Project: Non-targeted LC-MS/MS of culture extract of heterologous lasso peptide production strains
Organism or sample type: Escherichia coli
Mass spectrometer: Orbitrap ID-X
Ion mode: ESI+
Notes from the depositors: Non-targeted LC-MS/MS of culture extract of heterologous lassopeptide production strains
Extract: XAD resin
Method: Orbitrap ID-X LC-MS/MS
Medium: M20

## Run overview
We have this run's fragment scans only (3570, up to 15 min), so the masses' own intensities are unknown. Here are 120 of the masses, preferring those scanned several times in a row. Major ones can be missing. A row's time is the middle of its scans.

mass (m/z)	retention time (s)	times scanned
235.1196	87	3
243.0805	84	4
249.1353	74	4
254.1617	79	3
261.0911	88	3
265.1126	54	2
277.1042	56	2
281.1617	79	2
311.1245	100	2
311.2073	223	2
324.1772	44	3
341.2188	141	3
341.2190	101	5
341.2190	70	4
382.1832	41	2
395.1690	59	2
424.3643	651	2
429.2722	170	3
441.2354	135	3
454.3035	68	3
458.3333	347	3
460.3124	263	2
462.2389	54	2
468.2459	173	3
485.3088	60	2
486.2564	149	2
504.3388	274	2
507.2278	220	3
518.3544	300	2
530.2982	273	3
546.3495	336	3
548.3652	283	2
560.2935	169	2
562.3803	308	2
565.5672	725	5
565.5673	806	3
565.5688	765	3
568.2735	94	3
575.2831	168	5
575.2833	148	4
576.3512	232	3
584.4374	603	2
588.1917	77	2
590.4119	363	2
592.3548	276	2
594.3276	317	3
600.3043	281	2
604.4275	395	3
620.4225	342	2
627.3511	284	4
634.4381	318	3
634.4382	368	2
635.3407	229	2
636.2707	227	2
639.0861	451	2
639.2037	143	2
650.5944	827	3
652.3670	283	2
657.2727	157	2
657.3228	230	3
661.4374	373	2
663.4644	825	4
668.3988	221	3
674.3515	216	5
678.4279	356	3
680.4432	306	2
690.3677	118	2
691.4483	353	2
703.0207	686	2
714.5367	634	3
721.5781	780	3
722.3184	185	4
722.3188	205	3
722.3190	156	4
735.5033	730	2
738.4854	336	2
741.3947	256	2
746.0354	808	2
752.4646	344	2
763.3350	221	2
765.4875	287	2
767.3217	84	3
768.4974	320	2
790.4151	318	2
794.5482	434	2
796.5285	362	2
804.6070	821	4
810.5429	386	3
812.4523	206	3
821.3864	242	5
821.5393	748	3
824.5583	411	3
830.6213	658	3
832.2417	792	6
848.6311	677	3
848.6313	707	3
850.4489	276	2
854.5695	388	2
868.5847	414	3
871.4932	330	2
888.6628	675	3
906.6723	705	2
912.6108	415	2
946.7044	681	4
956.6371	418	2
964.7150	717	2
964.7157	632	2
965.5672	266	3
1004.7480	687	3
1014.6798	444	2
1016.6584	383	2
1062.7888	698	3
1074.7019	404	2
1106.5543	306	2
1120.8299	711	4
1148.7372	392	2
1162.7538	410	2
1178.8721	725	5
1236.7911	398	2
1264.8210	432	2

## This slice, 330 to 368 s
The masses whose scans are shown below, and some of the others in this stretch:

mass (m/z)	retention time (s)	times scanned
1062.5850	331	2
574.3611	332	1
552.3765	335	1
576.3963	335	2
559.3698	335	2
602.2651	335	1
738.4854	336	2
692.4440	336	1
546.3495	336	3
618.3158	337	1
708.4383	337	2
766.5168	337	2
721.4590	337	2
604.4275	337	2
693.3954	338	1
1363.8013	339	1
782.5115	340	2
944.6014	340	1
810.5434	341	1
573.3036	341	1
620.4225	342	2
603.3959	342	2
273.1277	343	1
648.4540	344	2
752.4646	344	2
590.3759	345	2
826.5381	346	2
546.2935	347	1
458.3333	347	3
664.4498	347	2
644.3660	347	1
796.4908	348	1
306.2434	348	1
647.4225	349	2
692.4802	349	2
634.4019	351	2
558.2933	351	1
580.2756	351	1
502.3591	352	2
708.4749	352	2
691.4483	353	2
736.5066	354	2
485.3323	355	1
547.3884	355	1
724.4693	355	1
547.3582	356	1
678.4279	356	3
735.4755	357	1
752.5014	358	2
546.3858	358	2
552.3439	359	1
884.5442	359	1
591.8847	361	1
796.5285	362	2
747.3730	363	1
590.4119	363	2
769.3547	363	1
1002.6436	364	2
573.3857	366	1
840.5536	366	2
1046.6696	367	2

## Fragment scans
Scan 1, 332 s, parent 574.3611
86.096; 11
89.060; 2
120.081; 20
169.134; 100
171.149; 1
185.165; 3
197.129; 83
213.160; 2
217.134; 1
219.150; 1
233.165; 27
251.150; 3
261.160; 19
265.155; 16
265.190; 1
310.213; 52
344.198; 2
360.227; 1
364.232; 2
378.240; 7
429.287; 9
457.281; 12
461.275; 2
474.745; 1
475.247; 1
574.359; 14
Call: C30H48N5O6+; most likely C30H47N5O6 as [M+H]+. No structure assigned.
Peak formulas, by exact mass: m/z 574.359 C30H48N5O6+ precursor | m/z 457.281 C25H37N4O4+ | m/z 429.287 C24H37N4O3+ | m/z 378.240 C20H32N3O4+ | m/z 310.213 C16H28N3O3+ | m/z 265.155 C14H21N2O3+ | m/z 261.160 C15H21N2O2+ | m/z 233.165 C14H21N2O+ | m/z 197.129 C10H17N2O2+ | m/z 169.134 C9H17N2O+ | m/z 120.081 C8H10N+ | m/z 86.096 C5H12N+

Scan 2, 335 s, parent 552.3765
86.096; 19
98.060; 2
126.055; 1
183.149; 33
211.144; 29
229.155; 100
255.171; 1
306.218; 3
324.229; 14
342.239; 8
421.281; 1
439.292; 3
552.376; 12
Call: C28H50N5O6+; most likely C28H49N5O6 as [M+H]+. No structure assigned.
Peak formulas, by exact mass: m/z 552.376 C28H50N5O6+ precursor | m/z 342.239 C17H32N3O4+ | m/z 324.229 C17H30N3O3+ | m/z 229.155 C11H21N2O3+ | m/z 211.144 C11H19N2O2+ | m/z 183.149 C10H19N2O+ | m/z 86.096 C5H12N+
Chance of each structure for C28H49N5O6 [M+H]+: CC(C)CC(N)C(=O)N1CCCC1C(=O)NC(CC(C)C)C(=O)N1CCCC1C(=O)NC(CC(C)C)C(=O)O: 33% | CCC(C)C(N)C(=O)N1CCCC1C(=O)NC(C(=O)N1CCCC1C(=O)NC(C(=O)O)C(C)CC)C(C)CC (in silico): 10% | none of these: 57%

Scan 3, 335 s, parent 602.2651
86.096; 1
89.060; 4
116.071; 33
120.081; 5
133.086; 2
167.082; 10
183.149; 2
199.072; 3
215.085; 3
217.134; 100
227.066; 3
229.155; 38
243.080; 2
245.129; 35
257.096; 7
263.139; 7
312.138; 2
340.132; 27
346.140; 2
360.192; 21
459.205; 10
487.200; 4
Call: C29H40N5O7S+; most likely C29H39N5O7S as [M+H]+. No structure assigned.
Peak formulas, by exact mass: m/z 459.205 C23H31N4O4S+ | m/z 340.132 C15H22N3O4S+ | m/z 263.139 C14H19N2O3+ | m/z 245.129 C14H17N2O2+ | m/z 229.155 C11H21N2O3+ | m/z 217.134 C13H17N2O+ | m/z 167.082 C8H11N2O2+ | m/z 120.081 C8H10N+ | m/z 116.071 C5H10NO2+
Chance of each structure for C29H39N5O7S [M+H]+: CSCCC(NC(=O)C1CCC(=O)N1)C(=O)N1CCCC1C(=O)NC(Cc1ccccc1)C(=O)N1CCCC1C(=O)O (in silico): 22% | none of these: 78%

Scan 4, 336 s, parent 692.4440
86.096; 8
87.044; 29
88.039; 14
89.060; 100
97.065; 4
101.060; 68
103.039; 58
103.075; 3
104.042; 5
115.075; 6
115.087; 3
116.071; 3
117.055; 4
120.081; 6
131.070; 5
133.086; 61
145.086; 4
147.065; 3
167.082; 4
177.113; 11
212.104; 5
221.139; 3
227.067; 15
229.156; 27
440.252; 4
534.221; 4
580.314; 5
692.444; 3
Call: C31H66NO15+; most likely C31H62O15 as [M+NH4]+. No structure assigned. Likely class: Carboxylic acids and derivatives.
Peak formulas, by exact mass: m/z 692.444 C31H66NO15+ precursor | m/z 177.113 C8H17O4+ | m/z 145.086 C7H13O3+ | m/z 131.070 C6H11O3+ | m/z 117.055 C5H9O3+ | m/z 115.075 C6H11O2+ | m/z 103.039 C4H7O3+ | m/z 101.060 C5H9O2+ | m/z 89.060 C4H9O2+ | m/z 87.044 C4H7O2+
Chance of each structure for C31H62O15 [M+NH4]+: COCCOCCOCCOCCOCCOCCOCCOCCOCCOCCOCCOCCOCC(=O)OC(C)(C)C: 11% | COC(=O)CCOCCOCCOCCOCCOCCOCCOCCOCCOCCOCCOCCOCCOC(C)C: 11% | CC(C)(C)OC(=O)CCOCCOCCOCCOCCOCCOCCOCCOCCOCCOCCOCCOCCO: 11% | none of these: 67%

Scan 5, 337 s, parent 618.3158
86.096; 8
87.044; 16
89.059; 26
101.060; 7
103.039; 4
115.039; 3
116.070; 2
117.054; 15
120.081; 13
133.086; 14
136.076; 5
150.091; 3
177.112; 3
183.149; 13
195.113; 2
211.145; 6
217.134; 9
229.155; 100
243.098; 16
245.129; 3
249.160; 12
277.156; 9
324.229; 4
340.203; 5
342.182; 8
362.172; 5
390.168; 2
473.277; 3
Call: Tentative composition C30H44N5O9+.
Peak formulas, by exact mass: m/z 362.172 C18H24N3O5+ | m/z 342.182 C19H24N3O3+ | m/z 340.203 C20H26N3O2+ | m/z 324.229 C17H30N3O3+ | m/z 277.156 C15H21N2O3+ | m/z 249.160 C14H21N2O2+ | m/z 243.098 C10H15N2O5+ | m/z 229.155 C11H21N2O3+ | m/z 217.134 C13H17N2O+ | m/z 211.145 C11H19N2O2+ | m/z 183.149 C10H19N2O+ | m/z 136.076 C8H10NO+ | m/z 120.081 C8H10N+ | m/z 117.054 C5H9O3+ | m/z 103.039 C4H7O3+ | m/z 101.060 C5H9O2+ | m/z 89.059 C4H9O2+ | m/z 87.044 C4H7O2+ | m/z 86.096 C5H12N+

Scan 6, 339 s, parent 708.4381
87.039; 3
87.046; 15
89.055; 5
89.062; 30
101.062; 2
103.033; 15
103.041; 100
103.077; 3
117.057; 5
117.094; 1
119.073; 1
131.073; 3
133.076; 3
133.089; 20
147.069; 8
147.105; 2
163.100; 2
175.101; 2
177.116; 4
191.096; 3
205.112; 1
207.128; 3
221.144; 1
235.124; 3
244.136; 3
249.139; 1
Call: Composition C31H66NO16+; not identified further.

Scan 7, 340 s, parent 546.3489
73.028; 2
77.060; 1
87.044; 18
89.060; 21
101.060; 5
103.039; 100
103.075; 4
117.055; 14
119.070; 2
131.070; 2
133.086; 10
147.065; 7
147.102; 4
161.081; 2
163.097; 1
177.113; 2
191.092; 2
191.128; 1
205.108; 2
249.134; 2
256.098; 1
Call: C24H52NO12+; most likely C24H48O12 as [M+NH4]+. No structure assigned. Likely class: Carboxylic acids and derivatives.
Peak formulas, by exact mass: m/z 147.065 C6H11O4+ | m/z 117.055 C5H9O3+ | m/z 103.075 C5H11O2+ | m/z 103.039 C4H7O3+ | m/z 101.060 C5H9O2+ | m/z 89.060 C4H9O2+ | m/z 87.044 C4H7O2+

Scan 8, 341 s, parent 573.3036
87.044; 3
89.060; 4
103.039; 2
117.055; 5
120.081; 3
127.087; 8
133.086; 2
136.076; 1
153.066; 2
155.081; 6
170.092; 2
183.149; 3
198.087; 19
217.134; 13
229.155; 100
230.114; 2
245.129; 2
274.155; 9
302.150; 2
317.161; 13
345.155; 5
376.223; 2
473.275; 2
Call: C28H41N6O7+; most likely C28H40N6O7 as [M+H]+. No structure assigned.
Peak formulas, by exact mass: m/z 345.155 C17H21N4O4+ | m/z 274.155 C15H20N3O2+ | m/z 229.155 C11H21N2O3+ | m/z 217.134 C13H17N2O+ | m/z 198.087 C8H12N3O3+ | m/z 155.081 C7H11N2O2+ | m/z 127.087 C6H11N2O+ | m/z 117.055 C5H9O3+

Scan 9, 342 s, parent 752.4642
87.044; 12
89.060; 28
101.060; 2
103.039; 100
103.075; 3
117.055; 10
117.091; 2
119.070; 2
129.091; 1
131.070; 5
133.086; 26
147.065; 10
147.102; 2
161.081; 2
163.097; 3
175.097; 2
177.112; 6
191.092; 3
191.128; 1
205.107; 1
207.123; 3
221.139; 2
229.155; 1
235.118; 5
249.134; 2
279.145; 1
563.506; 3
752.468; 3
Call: C33H70NO17+; most likely C33H66O17 as [M+NH4]+. No structure assigned. Likely class: Carboxylic acids and derivatives.
Peak formulas, by exact mass: m/z 752.468 C33H70NO17+ precursor | m/z 235.118 C10H19O6+ | m/z 177.112 C8H17O4+ | m/z 147.065 C6H11O4+ | m/z 131.070 C6H11O3+ | m/z 117.055 C5H9O3+ | m/z 103.039 C4H7O3+ | m/z 89.060 C4H9O2+ | m/z 87.044 C4H7O2+

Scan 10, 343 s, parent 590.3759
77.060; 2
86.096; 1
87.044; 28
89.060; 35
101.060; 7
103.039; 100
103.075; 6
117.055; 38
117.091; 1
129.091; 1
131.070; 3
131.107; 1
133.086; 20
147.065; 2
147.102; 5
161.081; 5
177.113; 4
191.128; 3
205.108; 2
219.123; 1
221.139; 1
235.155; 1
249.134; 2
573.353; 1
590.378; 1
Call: C26H56NO13+; most likely C26H52O13 as [M+NH4]+. No structure assigned. Likely class: Carboxylic acids and derivatives.
Peak formulas, by exact mass: m/z 590.378 C26H56NO13+ precursor | m/z 177.113 C8H17O4+ | m/z 161.081 C7H13O4+ | m/z 147.102 C7H15O3+ | m/z 117.055 C5H9O3+ | m/z 103.075 C5H11O2+ | m/z 103.039 C4H7O3+ | m/z 101.060 C5H9O2+ | m/z 89.060 C4H9O2+ | m/z 87.044 C4H7O2+
Chance of each structure for C26H52O13 [M+NH4]+: COC(=O)COCCOCCOCCOCCOCCOCCOCCOCCOCCOCCOC(C)C: 7% | CC(C)(C)OC(=O)COCCOCCOCCOCCOCCOCCOCCOCCOCCOCCO: 5% | none of these: 88%

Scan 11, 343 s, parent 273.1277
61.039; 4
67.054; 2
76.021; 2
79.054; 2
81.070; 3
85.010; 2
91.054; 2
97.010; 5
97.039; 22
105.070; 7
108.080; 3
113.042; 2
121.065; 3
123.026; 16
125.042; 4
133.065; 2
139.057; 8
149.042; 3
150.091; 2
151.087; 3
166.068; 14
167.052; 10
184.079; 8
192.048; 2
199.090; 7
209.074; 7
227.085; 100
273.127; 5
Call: [M+H]+ of C12H20N2O3S; a weak lead is CCOC(=O)CCCCC1SCC2NC(=O)NC21 or something close to it. Likely class: Biotin and derivatives.
Peak formulas, by exact mass: m/z 273.127 C12H21N2O3S+ precursor | m/z 227.085 C10H15N2O2S+ | m/z 209.074 C10H13N2OS+ | m/z 199.090 C9H15N2OS+ | m/z 184.079 C9H14NOS+ | m/z 167.052 C9H11OS+ | m/z 166.068 C9H12NS+ | m/z 139.057 C8H11S+ | m/z 123.026 C7H7S+ | m/z 105.070 C8H9+ | m/z 97.039 C4H5N2O+ | m/z 97.010 C5H5S+
Chance of each structure for C12H20N2O3S [M+H]+: CCOC(=O)CCCCC1SCC2NC(=O)NC21: 40% | none of these: 60%

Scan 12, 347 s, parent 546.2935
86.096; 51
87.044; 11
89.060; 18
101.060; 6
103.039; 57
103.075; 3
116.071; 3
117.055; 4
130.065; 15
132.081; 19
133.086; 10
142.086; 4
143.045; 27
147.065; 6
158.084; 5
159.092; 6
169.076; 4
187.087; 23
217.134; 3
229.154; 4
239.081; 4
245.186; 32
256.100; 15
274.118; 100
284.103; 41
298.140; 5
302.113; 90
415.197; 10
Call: C27H40N5O7+; most likely C27H39N5O7 as [M+H]+. No structure assigned. Likely class: Polypeptides.
Peak formulas, by exact mass: m/z 415.197 C21H27N4O5+ | m/z 302.113 C15H16N3O4+ | m/z 298.140 C13H20N3O5+ | m/z 284.103 C15H14N3O3+ | m/z 274.118 C14H16N3O3+ | m/z 256.100 C18H12N2+• | m/z 245.186 C12H25N2O3+ | m/z 239.081 C14H11N2O2+ | m/z 187.087 C11H11N2O+ | m/z 159.092 C10H11N2+ | m/z 147.065 C6H11O4+ | m/z 143.045 C5H7N2O3+ | m/z 142.086 C7H12NO2+ | m/z 132.081 C9H10N+ | m/z 130.065 C9H8N+ | m/z 103.039 C4H7O3+ | m/z 101.060 C5H9O2+ | m/z 87.044 C4H7O2+ | m/z 86.096 C5H12N+

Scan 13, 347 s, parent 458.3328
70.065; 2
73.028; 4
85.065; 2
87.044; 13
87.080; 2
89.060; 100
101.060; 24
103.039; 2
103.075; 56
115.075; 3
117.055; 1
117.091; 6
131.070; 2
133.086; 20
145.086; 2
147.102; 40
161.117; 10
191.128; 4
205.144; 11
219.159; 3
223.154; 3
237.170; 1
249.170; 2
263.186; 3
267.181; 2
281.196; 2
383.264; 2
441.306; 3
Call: C21H48NO9+; most likely C21H44O9 as [M+NH4]+. No structure assigned.
Peak formulas, by exact mass: m/z 205.144 C10H21O4+ | m/z 191.128 C9H19O4+ | m/z 161.117 C8H17O3+ | m/z 147.102 C7H15O3+ | m/z 117.091 C6H13O2+ | m/z 103.075 C5H11O2+ | m/z 101.060 C5H9O2+ | m/z 89.060 C4H9O2+ | m/z 87.044 C4H7O2+

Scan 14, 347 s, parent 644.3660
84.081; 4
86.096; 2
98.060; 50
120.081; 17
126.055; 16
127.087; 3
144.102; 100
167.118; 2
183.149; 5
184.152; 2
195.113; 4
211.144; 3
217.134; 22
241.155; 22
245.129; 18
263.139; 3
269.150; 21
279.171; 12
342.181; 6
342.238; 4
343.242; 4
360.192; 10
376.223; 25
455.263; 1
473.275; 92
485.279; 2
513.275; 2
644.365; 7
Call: C33H50N5O8+; most likely C33H49N5O8 as [M+H]+. No structure assigned.
Peak formulas, by exact mass: m/z 644.365 C33H50N5O8+ precursor | m/z 473.275 C25H37N4O5+ | m/z 376.223 C20H30N3O4+ | m/z 360.192 C19H26N3O4+ | m/z 343.242 C26H31+ | m/z 342.238 C17H32N3O4+ | m/z 342.181 C19H24N3O3+ | m/z 279.171 C15H23N2O3+ | m/z 269.150 C13H21N2O4+ | m/z 245.129 C14H17N2O2+ | m/z 241.155 C12H21N2O3+ | m/z 217.134 C13H17N2O+ | m/z 183.149 C10H19N2O+ | m/z 144.102 C7H14NO2+ | m/z 126.055 C6H8NO2+ | m/z 120.081 C8H10N+ | m/z 98.060 C5H8NO+ | m/z 84.081 C5H10N+

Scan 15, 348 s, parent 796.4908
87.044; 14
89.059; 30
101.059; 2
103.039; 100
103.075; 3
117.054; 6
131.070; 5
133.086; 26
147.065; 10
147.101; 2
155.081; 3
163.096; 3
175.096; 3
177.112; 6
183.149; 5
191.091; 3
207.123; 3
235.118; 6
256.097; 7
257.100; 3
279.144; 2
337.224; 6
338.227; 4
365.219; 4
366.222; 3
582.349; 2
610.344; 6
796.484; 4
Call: C35H74NO18+; most likely C35H70O18 as [M+NH4]+. No structure assigned.
Peak formulas, by exact mass: m/z 796.484 C35H74NO18+ precursor | m/z 256.097 C15H14NO3+ | m/z 235.118 C10H19O6+ | m/z 177.112 C8H17O4+ | m/z 147.065 C6H11O4+ | m/z 131.070 C6H11O3+ | m/z 117.054 C5H9O3+ | m/z 103.039 C4H7O3+ | m/z 89.059 C4H9O2+ | m/z 87.044 C4H7O2+

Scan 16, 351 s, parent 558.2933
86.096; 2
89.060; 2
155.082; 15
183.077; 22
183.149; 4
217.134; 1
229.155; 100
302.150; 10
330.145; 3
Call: C28H40N5O7+; most likely C28H39N5O7 as [M+H]+. No structure assigned. Likely class: Polypeptides.
Peak formulas, by exact mass: m/z 302.150 C16H20N3O3+ | m/z 229.155 C11H21N2O3+ | m/z 183.077 C8H11N2O3+ | m/z 155.082 C7H11N2O2+
Chance of each structure for C28H39N5O7 [M+H]+: CCC(C)C(NC(=O)C1CCCN1C(=O)C(Cc1ccccc1)NC(=O)C(C)NC(=O)C1CCC(=O)N1)C(=O)O (in silico): 10% | CC(C)CC(NC(=O)C1CCCN1C(=O)C(Cc1ccccc1)NC(=O)C(C)NC(=O)C1CCC(=O)N1)C(=O)O (in silico): 6% | none of these: 84%

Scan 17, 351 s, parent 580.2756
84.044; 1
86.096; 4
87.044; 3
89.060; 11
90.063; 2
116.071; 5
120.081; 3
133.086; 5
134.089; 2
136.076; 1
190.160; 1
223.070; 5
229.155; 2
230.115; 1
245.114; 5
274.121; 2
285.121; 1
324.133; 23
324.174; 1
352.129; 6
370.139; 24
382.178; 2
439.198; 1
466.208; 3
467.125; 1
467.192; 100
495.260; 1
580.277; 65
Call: Appears at about the same time as scan 16, and the two masses fit one molecule, C28H39N5O7, as [M+H]+ there and [M+Na]+ here. That would make the ion C28H39N5NaO7+.
Peak formulas, by exact mass: m/z 580.277 C28H39N5NaO7+ precursor | m/z 370.139 C19H20N3O5+ | m/z 352.129 C19H18N3O4+ | m/z 116.071 C5H10NO2+ | m/z 86.096 C5H12N+
Chance of each structure for C28H39N5O7 [M+Na]+: CCC(C)C(NC(=O)C1CCCN1C(=O)C(Cc1ccccc1)NC(=O)C(C)NC(=O)C1CCC(=O)N1)C(=O)O (in silico): 10% | CC(C)CC(NC(=O)C1CCCN1C(=O)C(Cc1ccccc1)NC(=O)C(C)NC(=O)C1CCC(=O)N1)C(=O)O (in silico): 3% | none of these: 87%

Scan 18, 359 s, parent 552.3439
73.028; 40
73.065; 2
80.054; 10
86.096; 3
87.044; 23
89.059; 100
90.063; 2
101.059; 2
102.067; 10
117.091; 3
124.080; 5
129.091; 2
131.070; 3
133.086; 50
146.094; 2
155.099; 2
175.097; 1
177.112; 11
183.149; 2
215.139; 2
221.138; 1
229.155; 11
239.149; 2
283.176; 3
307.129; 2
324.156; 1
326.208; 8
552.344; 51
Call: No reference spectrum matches. No formula scored well. Low-mass fragments fit 89.059 C4H9O2+, 87.044 C4H7O2+, 73.028 C3H5O2+. Often a marker: 89.059 (polyethylene glycol unit); isomers are possible.

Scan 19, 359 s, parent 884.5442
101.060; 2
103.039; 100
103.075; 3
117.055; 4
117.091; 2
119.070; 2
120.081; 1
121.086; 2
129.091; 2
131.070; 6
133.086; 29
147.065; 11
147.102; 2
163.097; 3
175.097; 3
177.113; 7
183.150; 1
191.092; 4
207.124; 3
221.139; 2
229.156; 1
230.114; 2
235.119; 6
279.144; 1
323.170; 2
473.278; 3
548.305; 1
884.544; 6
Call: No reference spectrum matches. No formula scored well. Low-mass fragments fit 147.065 C6H11O4+, 131.070 C6H11O3+, 103.039 C4H7O3+.

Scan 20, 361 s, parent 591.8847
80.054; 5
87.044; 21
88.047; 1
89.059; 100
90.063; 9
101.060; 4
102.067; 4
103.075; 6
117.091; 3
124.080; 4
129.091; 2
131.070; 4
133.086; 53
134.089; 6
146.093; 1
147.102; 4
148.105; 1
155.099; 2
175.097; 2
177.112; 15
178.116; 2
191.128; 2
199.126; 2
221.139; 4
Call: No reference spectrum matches. No formula scored well. Low-mass fragments fit 103.075 C5H11O2+, 89.059 C4H9O2+, 87.044 C4H7O2+. Often a marker: 89.059 (polyethylene glycol unit); isomers are possible.

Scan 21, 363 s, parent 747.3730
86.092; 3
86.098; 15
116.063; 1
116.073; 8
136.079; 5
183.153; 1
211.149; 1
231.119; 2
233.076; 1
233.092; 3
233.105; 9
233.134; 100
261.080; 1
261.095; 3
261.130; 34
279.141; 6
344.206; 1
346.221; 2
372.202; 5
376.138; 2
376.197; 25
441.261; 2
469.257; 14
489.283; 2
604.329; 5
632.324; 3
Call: C39H51N6O9+; most likely C39H50N6O9 as [M+H]+. No structure assigned.

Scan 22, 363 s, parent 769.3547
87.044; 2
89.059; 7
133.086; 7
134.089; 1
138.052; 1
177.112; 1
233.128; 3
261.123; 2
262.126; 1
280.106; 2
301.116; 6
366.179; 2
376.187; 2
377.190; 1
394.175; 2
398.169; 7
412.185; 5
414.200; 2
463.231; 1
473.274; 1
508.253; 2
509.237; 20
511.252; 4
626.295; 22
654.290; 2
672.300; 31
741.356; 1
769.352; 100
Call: Appears at about the same time as scan 21, and the two masses fit one molecule, C39H50N6O9, as [M+H]+ there and [M+Na]+ here. The ion is then C39H50N6NaO9+.
Peak formulas, by exact mass: m/z 769.352 C39H50N6NaO9+ precursor | m/z 672.300 C34H43N5NaO8+ | m/z 626.295 C33H41N5NaO6+ | m/z 412.185 C20H27N3NaO5+ | m/z 398.169 C19H25N3NaO5+ | m/z 301.116 C14H18N2NaO4+ | m/z 280.106 C14H15N3NaO2+ | m/z 262.126 C9H21NNaO6+ | m/z 261.123 C14H17N2O3+ | m/z 233.128 C13H17N2O2+ | m/z 87.044 C4H7O2+

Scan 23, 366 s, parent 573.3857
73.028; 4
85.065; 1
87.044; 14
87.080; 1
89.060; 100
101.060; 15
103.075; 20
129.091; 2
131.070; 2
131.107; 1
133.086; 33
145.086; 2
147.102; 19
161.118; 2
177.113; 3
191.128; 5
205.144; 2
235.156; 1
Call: Composition C27H57O12+; not identified further.
Peak formulas, by exact mass: m/z 191.128 C9H19O4+ | m/z 147.102 C7H15O3+ | m/z 103.075 C5H11O2+ | m/z 101.060 C5H9O2+ | m/z 89.060 C4H9O2+ | m/z 87.044 C4H7O2+

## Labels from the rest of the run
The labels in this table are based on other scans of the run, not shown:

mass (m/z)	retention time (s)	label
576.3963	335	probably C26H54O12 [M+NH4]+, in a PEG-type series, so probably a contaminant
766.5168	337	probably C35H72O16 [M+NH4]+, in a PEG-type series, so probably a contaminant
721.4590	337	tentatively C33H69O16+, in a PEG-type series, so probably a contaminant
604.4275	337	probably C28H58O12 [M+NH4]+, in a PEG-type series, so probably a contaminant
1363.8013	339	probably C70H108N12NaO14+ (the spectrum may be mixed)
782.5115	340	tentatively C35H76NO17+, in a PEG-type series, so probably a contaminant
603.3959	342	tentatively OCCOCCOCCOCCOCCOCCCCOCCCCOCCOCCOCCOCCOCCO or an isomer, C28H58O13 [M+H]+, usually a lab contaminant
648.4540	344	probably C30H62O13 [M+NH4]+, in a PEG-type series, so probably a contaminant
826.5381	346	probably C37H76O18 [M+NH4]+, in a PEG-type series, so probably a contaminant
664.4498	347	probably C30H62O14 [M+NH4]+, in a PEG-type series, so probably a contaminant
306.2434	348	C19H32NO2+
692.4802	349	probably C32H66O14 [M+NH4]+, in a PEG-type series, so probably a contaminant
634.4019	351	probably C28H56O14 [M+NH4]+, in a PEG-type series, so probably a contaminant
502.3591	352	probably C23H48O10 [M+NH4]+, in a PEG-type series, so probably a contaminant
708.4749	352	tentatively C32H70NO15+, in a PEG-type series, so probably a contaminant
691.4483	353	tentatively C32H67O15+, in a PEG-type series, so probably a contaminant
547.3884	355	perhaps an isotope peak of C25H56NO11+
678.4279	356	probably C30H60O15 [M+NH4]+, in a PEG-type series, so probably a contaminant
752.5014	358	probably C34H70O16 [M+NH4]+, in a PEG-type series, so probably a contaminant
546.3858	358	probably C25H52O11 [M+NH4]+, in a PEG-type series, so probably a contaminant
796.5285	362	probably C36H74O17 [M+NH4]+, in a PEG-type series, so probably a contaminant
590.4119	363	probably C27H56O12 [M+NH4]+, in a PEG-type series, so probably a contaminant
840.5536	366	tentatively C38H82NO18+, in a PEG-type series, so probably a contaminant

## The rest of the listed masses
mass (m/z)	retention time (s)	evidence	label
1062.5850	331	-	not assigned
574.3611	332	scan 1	probably C30H47N5O6 [M+H]+
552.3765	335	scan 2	probably C28H49N5O6 [M+H]+
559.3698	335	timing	probably [M+H]+ of the molecule that gives 576.3963 (C26H54O12), in a PEG-type series, so probably a contaminant
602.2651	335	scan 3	probably C29H39N5O7S [M+H]+
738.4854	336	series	likely an ethoxylated polymer, in a series with steps of C2H4O
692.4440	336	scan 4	probably C31H62O15 [M+NH4]+
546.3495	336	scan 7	probably C24H48O12 [M+NH4]+, in a PEG-type series, so probably a contaminant
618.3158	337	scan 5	tentatively C30H44N5O9+
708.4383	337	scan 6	C31H66NO16+, in a PEG-type series, so probably a contaminant
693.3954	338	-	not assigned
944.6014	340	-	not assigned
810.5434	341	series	likely an ethoxylated polymer, in a series with steps of C2H4O
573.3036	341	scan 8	probably C28H40N6O7 [M+H]+
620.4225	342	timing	probably [M+NH4]+ of the molecule that gives 603.3959 (tentatively OCCOCCOCCOCCOCCOCCCCOCCCCOCCOCCOCCOCCOCCO or an isomer), usually a lab contaminant
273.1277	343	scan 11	tentatively CCOC(=O)CCCCC1SCC2NC(=O)NC21 or an isomer, C12H20N2O3S [M+H]+
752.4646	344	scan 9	probably C33H66O17 [M+NH4]+, in a PEG-type series, so probably a contaminant
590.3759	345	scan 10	probably C26H52O13 [M+NH4]+, in a PEG-type series, so probably a contaminant
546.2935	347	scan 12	probably C27H39N5O7 [M+H]+
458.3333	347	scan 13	probably C21H44O9 [M+NH4]+, in a PEG-type series, so probably a contaminant
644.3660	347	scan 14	probably C33H49N5O8 [M+H]+
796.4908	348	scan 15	probably C35H70O18 [M+NH4]+, in a PEG-type series, so probably a contaminant
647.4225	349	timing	probably [M+H]+ of the molecule that gives 664.4498 (C30H62O14), in a PEG-type series, so probably a contaminant
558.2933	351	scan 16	probably C28H39N5O7 [M+H]+
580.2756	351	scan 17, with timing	probably [M+Na]+ of the molecule that gives 558.2933 (C28H39N5O7)
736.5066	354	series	likely an ethoxylated polymer, in a series with steps of C2H4O
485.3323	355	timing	probably [M+H]+ of the molecule that gives 502.3591 (C23H48O10), in a PEG-type series, so probably a contaminant
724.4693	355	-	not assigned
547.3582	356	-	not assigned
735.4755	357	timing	probably [M+H]+ of the molecule that gives 752.5014 (C34H70O16), in a PEG-type series, so probably a contaminant
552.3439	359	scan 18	not assigned
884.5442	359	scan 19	not assigned
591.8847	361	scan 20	not assigned
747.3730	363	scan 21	probably C39H50N6O9 [M+H]+
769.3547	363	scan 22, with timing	probably [M+Na]+ of the molecule that gives 747.3730 (C39H50N6O9)
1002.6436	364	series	likely an ethoxylated polymer, in a series with steps of C2H4O
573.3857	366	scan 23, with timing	probably [M+H]+ of the molecule that gives 590.4119 (C27H56O12), in a PEG-type series, so probably a contaminant
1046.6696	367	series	likely an ethoxylated polymer, in a series with steps of C2H4O

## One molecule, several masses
- At 335 s, 2 masses probably come from one molecule, C26H54O12, in a PEG-type series, so probably a contaminant: 576.3963 [M+NH4]+ and 559.3698 [M+H]+.
- At 342 s, 2 masses probably come from one molecule, tentatively OCCOCCOCCOCCOCCOCCCCOCCCCOCCOCCOCCOCCOCCO or an isomer (C28H58O13), usually a lab contaminant: 603.3959 [M+H]+ and 620.4225 [M+NH4]+.
- At 347 s, 2 masses probably come from one molecule, C30H62O14, in a PEG-type series, so probably a contaminant: 664.4498 [M+NH4]+ and 647.4225 [M+H]+.
- At 351 s, 2 masses probably come from one molecule, C28H39N5O7: 558.2933 [M+H]+ and 580.2756 [M+Na]+.
- At 352 s, 2 masses probably come from one molecule, C23H48O10, in a PEG-type series, so probably a contaminant: 502.3591 [M+NH4]+ and 485.3323 [M+H]+.
- At 358 s, 2 masses probably come from one molecule, C34H70O16, in a PEG-type series, so probably a contaminant: 752.5014 [M+NH4]+ and 735.4755 [M+H]+.
- At 363 s, 2 masses probably come from one molecule, C39H50N6O9: 747.3730 [M+H]+ and 769.3547 [M+Na]+.
- At 363 s, 2 masses probably come from one molecule, C27H56O12, in a PEG-type series, so probably a contaminant: 590.4119 [M+NH4]+ and 573.3857 [M+H]+.